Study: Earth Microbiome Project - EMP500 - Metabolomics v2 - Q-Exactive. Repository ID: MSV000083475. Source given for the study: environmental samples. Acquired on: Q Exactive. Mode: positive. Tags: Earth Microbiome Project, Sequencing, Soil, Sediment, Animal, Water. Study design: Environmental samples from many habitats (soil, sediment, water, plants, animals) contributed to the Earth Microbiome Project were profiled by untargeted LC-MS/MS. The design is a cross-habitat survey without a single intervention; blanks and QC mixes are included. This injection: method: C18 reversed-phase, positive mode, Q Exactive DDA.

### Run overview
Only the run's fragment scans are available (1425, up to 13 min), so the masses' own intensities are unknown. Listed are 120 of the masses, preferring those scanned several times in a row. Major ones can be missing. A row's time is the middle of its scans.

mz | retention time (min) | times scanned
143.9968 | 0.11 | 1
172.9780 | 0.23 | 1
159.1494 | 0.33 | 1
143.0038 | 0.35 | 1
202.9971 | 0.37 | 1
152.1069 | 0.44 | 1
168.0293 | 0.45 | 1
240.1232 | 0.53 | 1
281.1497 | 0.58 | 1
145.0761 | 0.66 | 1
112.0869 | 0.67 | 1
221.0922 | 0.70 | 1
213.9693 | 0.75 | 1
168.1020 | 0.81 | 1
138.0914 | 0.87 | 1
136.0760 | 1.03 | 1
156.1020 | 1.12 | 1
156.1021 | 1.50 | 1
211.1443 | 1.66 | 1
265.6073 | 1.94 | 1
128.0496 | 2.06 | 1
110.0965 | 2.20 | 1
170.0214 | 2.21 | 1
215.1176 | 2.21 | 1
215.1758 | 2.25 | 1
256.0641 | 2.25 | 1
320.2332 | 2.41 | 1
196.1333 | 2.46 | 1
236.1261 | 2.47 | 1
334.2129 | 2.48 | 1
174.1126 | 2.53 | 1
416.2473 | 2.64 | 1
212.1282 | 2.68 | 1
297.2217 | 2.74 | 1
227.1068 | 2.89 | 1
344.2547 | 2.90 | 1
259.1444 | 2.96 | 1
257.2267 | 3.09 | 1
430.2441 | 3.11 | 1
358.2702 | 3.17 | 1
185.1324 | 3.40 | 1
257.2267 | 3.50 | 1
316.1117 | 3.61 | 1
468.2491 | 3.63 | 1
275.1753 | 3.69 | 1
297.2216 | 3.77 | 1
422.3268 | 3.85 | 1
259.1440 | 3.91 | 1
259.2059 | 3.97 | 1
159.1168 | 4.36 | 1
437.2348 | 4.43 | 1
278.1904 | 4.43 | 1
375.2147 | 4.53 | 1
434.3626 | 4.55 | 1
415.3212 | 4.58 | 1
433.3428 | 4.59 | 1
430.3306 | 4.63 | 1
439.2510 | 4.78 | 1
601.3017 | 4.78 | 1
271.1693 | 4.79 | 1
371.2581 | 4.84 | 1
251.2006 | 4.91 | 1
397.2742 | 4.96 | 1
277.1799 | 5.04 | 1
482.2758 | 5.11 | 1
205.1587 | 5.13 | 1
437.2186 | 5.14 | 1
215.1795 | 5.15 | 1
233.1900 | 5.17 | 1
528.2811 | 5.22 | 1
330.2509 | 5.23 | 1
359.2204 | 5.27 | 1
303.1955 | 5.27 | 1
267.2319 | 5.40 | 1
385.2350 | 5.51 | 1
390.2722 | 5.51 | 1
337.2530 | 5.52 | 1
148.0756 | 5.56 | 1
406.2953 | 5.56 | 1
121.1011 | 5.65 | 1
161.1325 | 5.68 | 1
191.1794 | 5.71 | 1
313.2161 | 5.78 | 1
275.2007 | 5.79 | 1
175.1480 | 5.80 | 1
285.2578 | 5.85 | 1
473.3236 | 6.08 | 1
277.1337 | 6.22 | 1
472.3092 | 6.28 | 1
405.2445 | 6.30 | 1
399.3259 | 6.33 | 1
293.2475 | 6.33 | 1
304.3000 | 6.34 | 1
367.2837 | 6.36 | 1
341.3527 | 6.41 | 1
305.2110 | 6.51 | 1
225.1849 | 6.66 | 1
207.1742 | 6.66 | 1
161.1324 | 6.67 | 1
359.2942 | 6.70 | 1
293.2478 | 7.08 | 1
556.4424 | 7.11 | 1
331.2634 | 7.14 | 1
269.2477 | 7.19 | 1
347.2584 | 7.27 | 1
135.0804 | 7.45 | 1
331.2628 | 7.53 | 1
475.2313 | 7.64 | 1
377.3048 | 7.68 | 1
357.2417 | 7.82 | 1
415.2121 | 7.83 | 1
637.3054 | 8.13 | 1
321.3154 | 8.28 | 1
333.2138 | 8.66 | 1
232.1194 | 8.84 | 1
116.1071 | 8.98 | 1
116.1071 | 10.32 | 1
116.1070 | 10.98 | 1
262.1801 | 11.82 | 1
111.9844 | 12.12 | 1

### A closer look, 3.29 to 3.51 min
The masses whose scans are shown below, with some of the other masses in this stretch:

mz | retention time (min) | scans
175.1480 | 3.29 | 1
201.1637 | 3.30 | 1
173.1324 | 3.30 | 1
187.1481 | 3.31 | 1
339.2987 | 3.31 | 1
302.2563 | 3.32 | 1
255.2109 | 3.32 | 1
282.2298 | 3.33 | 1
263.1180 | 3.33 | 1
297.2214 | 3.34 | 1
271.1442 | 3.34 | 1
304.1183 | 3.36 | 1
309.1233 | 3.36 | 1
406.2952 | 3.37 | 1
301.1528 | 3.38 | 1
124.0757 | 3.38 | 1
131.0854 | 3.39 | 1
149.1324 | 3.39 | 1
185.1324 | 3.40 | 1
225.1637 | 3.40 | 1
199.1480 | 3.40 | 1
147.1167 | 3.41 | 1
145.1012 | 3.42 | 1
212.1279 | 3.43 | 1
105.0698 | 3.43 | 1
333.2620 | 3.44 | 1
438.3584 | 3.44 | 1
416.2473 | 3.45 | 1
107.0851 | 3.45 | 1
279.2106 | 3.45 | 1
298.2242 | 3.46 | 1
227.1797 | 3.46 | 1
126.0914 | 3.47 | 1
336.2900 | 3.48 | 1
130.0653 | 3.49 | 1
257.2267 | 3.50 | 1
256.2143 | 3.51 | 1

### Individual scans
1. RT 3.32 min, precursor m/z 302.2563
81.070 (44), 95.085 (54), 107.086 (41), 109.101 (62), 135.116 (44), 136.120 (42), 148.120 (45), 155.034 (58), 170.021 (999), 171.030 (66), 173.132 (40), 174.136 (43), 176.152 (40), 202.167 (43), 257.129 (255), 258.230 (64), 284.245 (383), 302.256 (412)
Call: Precursor loses H2O to 284.245. Low-mass fragments fit 109.101 C8H13+, 95.085 C7H11+. No formula scored well. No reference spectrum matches.

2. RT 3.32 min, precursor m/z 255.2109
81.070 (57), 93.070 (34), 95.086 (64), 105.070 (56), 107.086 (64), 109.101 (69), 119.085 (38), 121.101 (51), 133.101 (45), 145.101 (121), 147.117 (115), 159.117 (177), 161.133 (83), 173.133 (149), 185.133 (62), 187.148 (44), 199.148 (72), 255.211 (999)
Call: The ion is C19H27+. (p = 1.00). Class: Steroids and steroid derivatives.
Peaks: 255.211 = precursor; 199.148 = C15H19+ (C4H8 lost); 187.148 = C14H19+ (C5H8 lost); 185.133 = C14H17+ (C5H10 lost); 173.133 = C13H17+ (C6H10 lost); 161.133 = C12H17+ (C7H10 lost); 159.117 = C12H15+ (C7H12 lost); 119.085 = C9H11+; 109.101 = C8H13+; 107.086 = C8H11+; 105.070 = C8H9+; 95.086 = C7H11+; 93.070 = C7H9+; 81.070 = C6H9+

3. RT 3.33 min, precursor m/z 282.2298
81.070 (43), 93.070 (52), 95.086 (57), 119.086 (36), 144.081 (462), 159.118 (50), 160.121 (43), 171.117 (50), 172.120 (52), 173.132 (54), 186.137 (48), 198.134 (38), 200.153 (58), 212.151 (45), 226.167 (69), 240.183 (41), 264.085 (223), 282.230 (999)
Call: Precursor loses C4H8 to 226.167. Low-mass fragments fit 81.070 C6H9+. No formula scored well. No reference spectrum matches.

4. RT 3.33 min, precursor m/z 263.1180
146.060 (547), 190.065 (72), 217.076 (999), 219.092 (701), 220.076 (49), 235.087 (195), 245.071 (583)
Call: The ion is C17H15N2O+. (p = 0.99).
Peaks: 235.087 = C15H11N2O+ (C2H4 lost); 220.076 = C15H10NO+ (C2H5N lost); 219.092 = C15H11N2+ (C2H4O lost); 217.076 = C15H9N2+ (C2H6O lost); 190.065 = C14H8N+ (C3H7NO lost); 146.060 = C9H8NO+

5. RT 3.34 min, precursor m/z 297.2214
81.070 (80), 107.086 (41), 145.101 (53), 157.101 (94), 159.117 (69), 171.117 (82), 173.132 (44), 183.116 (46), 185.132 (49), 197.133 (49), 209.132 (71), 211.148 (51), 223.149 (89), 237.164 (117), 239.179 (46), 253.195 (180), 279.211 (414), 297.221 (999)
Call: The ion is C21H29O+. (p = 0.99). Class: Steroids and steroid derivatives.
Peaks: 297.221 = precursor; 279.211 = C21H27+ (H2O lost); 253.195 = C19H25+ (C2H4O lost); 239.179 = C18H23+ (C3H6O lost); 237.164 = C18H21+ (C3H8O lost); 223.149 = C17H19+ (C4H10O lost); 211.148 = C16H19+ (C5H10O lost); 209.132 = C16H17+ (C5H12O lost); 197.133 = C15H17+; 185.132 = C14H17+; 183.116 = C14H15+; 173.132 = C13H17+; 171.117 = C13H15+; 159.117 = C12H15+; 157.101 = C12H13+; 107.086 = C8H11+; 81.070 = C6H9+
Structure candidates, most likely first: CC(=O)C1CCC2C3=CC=C4C=CCCC4(C)C3CCC12C as [M+H]+ 34%; 7-Dehydropregnenolone, CC(=O)C1CCC2C3=CC=C4CC(O)CCC4(C)C3CCC12C as [M+H-H2O]+ 18%; none of these 48%

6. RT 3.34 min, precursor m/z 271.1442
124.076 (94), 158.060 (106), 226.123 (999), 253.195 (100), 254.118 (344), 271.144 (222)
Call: Ion C16H19N2O2+, likely [M+H]+ of C16H18N2O2; structure open. (p = 0.77).
Peaks: 271.144 = precursor; 254.118 = C16H16NO2+ (NH3 lost); 226.123 = C15H16NO+ (CH3NO lost); 158.060 = C10H8NO+; 124.076 = C7H10NO+
Structure candidates for C16H18N2O2 [M+H]+, most likely first: CC(=CCc1ccc2c(c1)NC(=O)C2=C(C)C)C(N)=O 26%; 6'-but-1-en-2-ylspiro[1H-indole-3,5'-piperidine]-2,2'-dione, C=C(CC)C1NC(=O)CCC12C(=O)Nc1ccccc12 9%; none of these 65%

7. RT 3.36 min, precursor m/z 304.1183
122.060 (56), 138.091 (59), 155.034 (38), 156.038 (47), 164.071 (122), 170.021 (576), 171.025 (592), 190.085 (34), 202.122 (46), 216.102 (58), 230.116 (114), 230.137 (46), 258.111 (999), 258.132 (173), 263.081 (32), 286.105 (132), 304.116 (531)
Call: The ion is C16H18NO5+. A better scan would help confirm this.

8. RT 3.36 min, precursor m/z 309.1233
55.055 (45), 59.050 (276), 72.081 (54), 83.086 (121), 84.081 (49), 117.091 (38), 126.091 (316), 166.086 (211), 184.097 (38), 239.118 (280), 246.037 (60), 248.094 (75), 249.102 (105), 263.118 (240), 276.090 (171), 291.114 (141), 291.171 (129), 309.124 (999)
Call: Ion C18H17N2O3+, likely [M+H]+ of C18H16N2O3; structure open. (p = 0.82).
Peaks: 309.124 = precursor; 291.114 = C18H15N2O2+ (H2O lost); 276.090 = C17H12N2O2+•; 263.118 = C17H15N2O+ (CH2O2 lost); 249.102 = C16H13N2O+ (C2H4O2 lost); 248.094 = C16H12N2O+•; 239.118 = C15H15N2O+ (C3H2O2 lost); 166.086 = C9H12NO2+; 84.081 = C5H10N+; 83.086 = C6H11+; 72.081 = C4H10N+; 59.050 = C3H7O+; 55.055 = C4H7+

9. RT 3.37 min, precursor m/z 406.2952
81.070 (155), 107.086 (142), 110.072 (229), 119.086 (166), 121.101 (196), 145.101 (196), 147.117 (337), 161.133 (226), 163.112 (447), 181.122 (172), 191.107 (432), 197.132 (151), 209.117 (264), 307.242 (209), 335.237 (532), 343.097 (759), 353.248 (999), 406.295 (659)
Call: Ion C24H40NO4+, likely [M+NH4]+ of C24H36O4; structure open. (p = 0.88). Class: Steroids and steroid derivatives.
Peaks: 406.295 = precursor; 353.248 = C24H33O2+ (2 H2O + NH3 lost); 335.237 = C24H31O+; 307.242 = C23H31+; 209.117 = C12H17O3+; 197.132 = C15H17+; 191.107 = C12H15O2+; 181.122 = C11H17O2+; 163.112 = C11H15O+; 161.133 = C12H17+; 119.086 = C9H11+; 107.086 = C8H11+; 81.070 = C6H9+
Structure candidates, most likely first: 3,12-Diketocholanic acid, CC(CCC(=O)O)C1CCC2C3CCC4CC(=O)CCC4(C)C3CC(=O)C12C as [M+NH4]+ 37%; CC(CCC(N)=O)C1CCC2C3C(O)CC4CC(O)CCC4(C)C3CC(=O)C12C as [M+H]+ 10%; none of these 53%

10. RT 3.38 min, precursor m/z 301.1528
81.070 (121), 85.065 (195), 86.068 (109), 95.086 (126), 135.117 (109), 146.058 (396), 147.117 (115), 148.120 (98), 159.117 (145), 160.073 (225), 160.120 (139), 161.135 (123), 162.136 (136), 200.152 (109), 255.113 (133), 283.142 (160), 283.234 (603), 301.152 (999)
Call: Precursor loses H2O to 283.142. Low-mass fragments fit 159.117 C12H15+, 95.086 C7H11+, 85.065 C5H9O+, 81.070 C6H9+. No formula scored well. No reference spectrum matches.

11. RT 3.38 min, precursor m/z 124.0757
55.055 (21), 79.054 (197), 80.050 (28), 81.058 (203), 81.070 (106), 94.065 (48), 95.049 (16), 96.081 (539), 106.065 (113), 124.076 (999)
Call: The ion is C7H10NO+. (p = 0.99).
Peaks: 124.076 = precursor; 106.065 = C7H8N+ (H2O lost); 96.081 = C6H10N+ (CO lost); 94.065 = C6H8N+ (CH2O lost); 81.070 = C6H9+ (HNCO lost); 80.050 = C5H6N+ (C2H4O lost); 79.054 = C6H7+ (CH3NO lost)

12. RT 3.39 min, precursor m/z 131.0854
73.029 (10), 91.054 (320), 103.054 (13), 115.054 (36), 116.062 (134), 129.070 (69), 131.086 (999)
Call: The ion is C10H11+. (p = 1.00). Class: Benzene and substituted derivatives.
Peaks: 131.086 = precursor; 116.062 = C9H8+•; 115.054 = C9H7+ (CH4 lost); 103.054 = C8H7+ (C2H4 lost); 91.054 = C7H7+ (C3H4 lost)

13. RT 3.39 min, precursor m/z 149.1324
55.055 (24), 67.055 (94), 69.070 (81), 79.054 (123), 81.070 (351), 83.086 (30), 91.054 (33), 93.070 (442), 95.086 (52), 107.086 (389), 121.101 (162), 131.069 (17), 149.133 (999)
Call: The ion is C11H17+. (p = 1.00).
Peaks: 149.133 = precursor; 107.086 = C8H11+ (C3H6 lost); 95.086 = C7H11+ (C4H6 lost); 93.070 = C7H9+ (C4H8 lost); 91.054 = C7H7+ (C4H10 lost); 83.086 = C6H11+ (C5H6 lost); 81.070 = C6H9+ (C5H8 lost); 79.054 = C6H7+ (C5H10 lost); 69.070 = C5H9+ (C6H8 lost); 67.055 = C5H7+ (C6H10 lost); 55.055 = C4H7+ (C7H10 lost)

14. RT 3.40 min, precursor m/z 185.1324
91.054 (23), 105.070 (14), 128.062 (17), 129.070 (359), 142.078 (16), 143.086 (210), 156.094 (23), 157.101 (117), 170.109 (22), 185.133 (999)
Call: The ion is C14H17+. (p = 1.00).
Peaks: 185.133 = precursor; 157.101 = C12H13+ (C2H4 lost); 143.086 = C11H11+ (C3H6 lost); 129.070 = C10H9+ (C4H8 lost); 91.054 = C7H7+ (C7H10 lost)

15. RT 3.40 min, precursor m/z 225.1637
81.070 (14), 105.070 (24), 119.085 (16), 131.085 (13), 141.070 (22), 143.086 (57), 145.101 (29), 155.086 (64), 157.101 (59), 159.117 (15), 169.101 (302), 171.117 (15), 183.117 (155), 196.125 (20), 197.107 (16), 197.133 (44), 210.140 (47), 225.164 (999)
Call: The ion is C17H21+. (p = 1.00).
Peaks: 225.164 = precursor; 210.140 = C16H18+•; 197.133 = C15H17+ (C2H4 lost); 183.117 = C14H15+ (C3H6 lost); 171.117 = C13H15+ (C4H6 lost); 169.101 = C13H13+ (C4H8 lost); 159.117 = C12H15+ (C5H6 lost); 157.101 = C12H13+ (C5H8 lost); 155.086 = C12H11+ (C5H10 lost); 143.086 = C11H11+ (C6H10 lost); 141.070 = C11H9+ (C6H12 lost); 131.085 = C10H11+ (C7H10 lost); 119.085 = C9H11+; 105.070 = C8H9+; 81.070 = C6H9+

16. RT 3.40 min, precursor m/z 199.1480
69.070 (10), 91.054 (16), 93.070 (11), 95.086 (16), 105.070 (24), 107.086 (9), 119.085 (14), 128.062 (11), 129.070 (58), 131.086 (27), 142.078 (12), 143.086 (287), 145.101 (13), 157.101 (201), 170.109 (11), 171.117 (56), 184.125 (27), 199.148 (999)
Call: The ion is C15H19+. (p = 1.00).
Peaks: 199.148 = precursor; 171.117 = C13H15+ (C2H4 lost); 157.101 = C12H13+ (C3H6 lost); 143.086 = C11H11+ (C4H8 lost); 131.086 = C10H11+ (C5H8 lost); 129.070 = C10H9+ (C5H10 lost); 119.085 = C9H11+ (C6H8 lost); 105.070 = C8H9+ (C7H10 lost); 95.086 = C7H11+; 91.054 = C7H7+

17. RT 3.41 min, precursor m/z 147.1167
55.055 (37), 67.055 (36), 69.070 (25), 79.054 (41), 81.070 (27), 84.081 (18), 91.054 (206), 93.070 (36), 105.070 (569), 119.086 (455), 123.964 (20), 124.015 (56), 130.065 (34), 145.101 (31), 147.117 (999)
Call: The ion is C11H15+. (p = 1.00).
Peaks: 119.086 = C9H11+ (C2H4 lost); 105.070 = C8H9+ (C3H6 lost); 93.070 = C7H9+ (C4H6 lost); 91.054 = C7H7+ (C4H8 lost); 81.070 = C6H9+ (C5H6 lost); 79.054 = C6H7+ (C5H8 lost); 69.070 = C5H9+ (C6H6 lost); 67.055 = C5H7+ (C6H8 lost); 55.055 = C4H7+ (C7H8 lost)

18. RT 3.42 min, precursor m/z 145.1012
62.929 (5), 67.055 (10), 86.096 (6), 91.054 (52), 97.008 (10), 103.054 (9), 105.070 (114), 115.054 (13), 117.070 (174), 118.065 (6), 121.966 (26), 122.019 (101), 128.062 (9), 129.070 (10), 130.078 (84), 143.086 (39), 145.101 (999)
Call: The ion is C11H13+. (p = 1.00).
Peaks: 130.078 = C10H10+•; 129.070 = C10H9+ (CH4 lost); 117.070 = C9H9+ (C2H4 lost); 115.054 = C9H7+ (C2H6 lost); 105.070 = C8H9+ (C3H4 lost); 103.054 = C8H7+ (C3H6 lost); 91.054 = C7H7+ (C4H6 lost); 67.055 = C5H7+ (C6H6 lost)
Structure candidates for C11H14O [M+H-H2O]+, most likely first: 4-methyl-1,2,3,4-tetrahydronaphthalen-1-ol, CC1CCC(O)c2ccccc21 7%; 1-methyl-3,4-dihydro-2H-naphthalen-1-ol, CC1(O)CCCc2ccccc21 7%; 2,2-dimethyl-1,3-dihydroinden-1-ol, CC1(C)Cc2ccccc2C1O 3%; none of these 83%

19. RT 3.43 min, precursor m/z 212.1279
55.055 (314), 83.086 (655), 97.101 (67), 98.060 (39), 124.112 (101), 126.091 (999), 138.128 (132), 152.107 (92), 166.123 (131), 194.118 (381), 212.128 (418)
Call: Ion C11H18NO3+, likely [M+H]+ of C11H17NO3; structure open. (p = 0.86).
Peaks: 212.128 = precursor; 194.118 = C11H16NO2+ (H2O lost); 166.123 = C10H16NO+ (CH2O2 lost); 152.107 = C9H14NO+ (C2H4O2 lost); 138.128 = C9H16N+ (C2H2O3 lost); 126.091 = C7H12NO+ (C4H6O2 lost); 124.112 = C8H14N+ (C3H4O3 lost); 97.101 = C7H13+; 83.086 = C6H11+; 55.055 = C4H7+

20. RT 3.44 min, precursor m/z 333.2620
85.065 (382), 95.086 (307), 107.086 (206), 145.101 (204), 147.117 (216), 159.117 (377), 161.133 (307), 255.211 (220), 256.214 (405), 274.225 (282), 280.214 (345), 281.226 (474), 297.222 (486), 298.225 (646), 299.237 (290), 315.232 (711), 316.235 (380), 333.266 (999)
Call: Precursor loses NH3 to 316.235, H2O + NH3 to 298.225. Low-mass fragments fit 161.133 C12H17+, 159.117 C12H15+, 107.086 C8H11+, 95.086 C7H11+, 85.065 C5H9O+. No formula scored well. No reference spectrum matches.

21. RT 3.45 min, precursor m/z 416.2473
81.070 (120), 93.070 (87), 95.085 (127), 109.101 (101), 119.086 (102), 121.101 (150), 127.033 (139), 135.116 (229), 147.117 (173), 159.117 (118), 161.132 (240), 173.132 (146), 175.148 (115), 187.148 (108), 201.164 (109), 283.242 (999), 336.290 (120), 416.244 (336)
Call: Precursor loses SO3 to 336.290. Low-mass fragments fit 173.132 C13H17+, 161.132 C12H17+, 159.117 C12H15+, 119.086 C9H11+, 109.101 C8H13+, 95.085 C7H11+, 93.070 C7H9+, 81.070 C6H9+. No formula scored well. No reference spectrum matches.

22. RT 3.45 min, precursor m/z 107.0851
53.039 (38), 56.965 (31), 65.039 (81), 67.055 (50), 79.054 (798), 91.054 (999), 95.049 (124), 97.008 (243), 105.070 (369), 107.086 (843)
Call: The ion is C8H11+. (p = 1.00).
Peaks: 107.086 = precursor; 91.054 = C7H7+ (CH4 lost); 79.054 = C6H7+ (C2H4 lost); 67.055 = C5H7+ (C3H4 lost); 65.039 = C5H5+ (C3H6 lost)
Structure candidates for C8H12O [M+H-H2O]+, most likely first: 2,5-dimethylcyclohexa-2,4-dien-1-ol, CC1=CC=C(C)C(O)C1 7%; 1,5-dimethylcyclohexa-2,4-dien-1-ol, CC1=CC=CC(C)(O)C1 6%; 1,4-dimethylcyclohexa-2,4-dien-1-ol, CC1=CCC(C)(O)C=C1 5%; none of these 82%

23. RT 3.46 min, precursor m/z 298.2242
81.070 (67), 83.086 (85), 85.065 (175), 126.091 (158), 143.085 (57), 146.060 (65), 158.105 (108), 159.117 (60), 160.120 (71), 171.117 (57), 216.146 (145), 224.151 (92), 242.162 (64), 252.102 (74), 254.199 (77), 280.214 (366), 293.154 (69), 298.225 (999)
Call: Tentative composition C21H29O+. The selected precursor is its M+1 isotope peak.

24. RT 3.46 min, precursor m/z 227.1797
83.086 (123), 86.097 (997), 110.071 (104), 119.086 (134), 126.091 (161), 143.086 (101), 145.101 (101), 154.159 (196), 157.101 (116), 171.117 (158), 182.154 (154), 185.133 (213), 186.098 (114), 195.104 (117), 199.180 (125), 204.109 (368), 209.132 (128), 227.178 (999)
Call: Precursor loses C3H6 to 185.133, C4H8 to 171.117. Low-mass fragments fit 171.117 C13H15+, 157.101 C12H13+, 143.086 C11H11+, 119.086 C9H11+, 83.086 C6H11+. No formula scored well. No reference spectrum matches.

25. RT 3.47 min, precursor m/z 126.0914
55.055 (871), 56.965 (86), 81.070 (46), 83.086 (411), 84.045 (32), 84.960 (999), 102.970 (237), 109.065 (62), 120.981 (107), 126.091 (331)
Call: The ion is C7H12NO+.

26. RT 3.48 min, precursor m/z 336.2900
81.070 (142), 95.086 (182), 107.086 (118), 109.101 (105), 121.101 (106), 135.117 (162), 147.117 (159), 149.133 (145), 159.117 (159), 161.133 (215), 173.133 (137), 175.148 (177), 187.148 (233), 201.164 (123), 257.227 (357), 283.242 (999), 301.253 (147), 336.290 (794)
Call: The ion is C21H38NO2+. (p = 1.00). Class: Steroids and steroid derivatives.
Peaks: 336.290 = precursor; 301.253 = C21H33O+ (H2O + NH3 lost); 283.242 = C21H31+ (2 H2O + NH3 lost); 257.227 = C19H29+; 175.148 = C13H19+; 173.133 = C13H17+; 161.133 = C12H17+; 159.117 = C12H15+; 149.133 = C11H17+; 109.101 = C8H13+; 107.086 = C8H11+; 95.086 = C7H11+; 81.070 = C6H9+

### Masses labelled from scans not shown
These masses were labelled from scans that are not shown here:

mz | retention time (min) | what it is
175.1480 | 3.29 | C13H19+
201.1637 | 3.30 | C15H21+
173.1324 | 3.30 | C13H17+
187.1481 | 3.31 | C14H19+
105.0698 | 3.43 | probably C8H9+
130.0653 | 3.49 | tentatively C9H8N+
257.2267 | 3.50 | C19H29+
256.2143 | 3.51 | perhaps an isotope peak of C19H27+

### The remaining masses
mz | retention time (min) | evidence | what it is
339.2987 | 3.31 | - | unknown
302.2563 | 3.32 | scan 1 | unknown
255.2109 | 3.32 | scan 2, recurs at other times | C19H27+ (perhaps background, or a peak's tail)
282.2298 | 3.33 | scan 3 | unknown
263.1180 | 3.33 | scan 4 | C17H15N2O+
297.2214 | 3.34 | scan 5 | C21H29O+
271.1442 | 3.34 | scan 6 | probably C16H18N2O2 [M+H]+
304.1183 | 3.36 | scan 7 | probably C16H18NO5+
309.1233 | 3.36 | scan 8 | probably C18H16N2O3 [M+H]+
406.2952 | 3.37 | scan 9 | probably C24H36O4 [M+NH4]+
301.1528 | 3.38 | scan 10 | unknown
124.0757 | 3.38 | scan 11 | C7H10NO+
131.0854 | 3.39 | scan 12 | C10H11+
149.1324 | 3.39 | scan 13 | C11H17+
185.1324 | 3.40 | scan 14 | C14H17+
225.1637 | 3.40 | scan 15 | C17H21+
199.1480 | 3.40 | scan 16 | C15H19+
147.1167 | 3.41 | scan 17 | C11H15+
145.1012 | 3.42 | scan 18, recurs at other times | C11H13+ (perhaps background, or a peak's tail)
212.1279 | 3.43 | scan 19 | probably C11H17NO3 [M+H]+
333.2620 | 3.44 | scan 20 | unknown
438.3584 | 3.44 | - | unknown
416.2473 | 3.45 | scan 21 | unknown
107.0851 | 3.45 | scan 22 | C8H11+
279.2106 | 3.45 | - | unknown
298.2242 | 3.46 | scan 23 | perhaps an isotope peak of C21H29O+
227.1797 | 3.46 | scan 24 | unknown
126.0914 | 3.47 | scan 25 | probably C7H12NO+
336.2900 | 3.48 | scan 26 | C21H38NO2+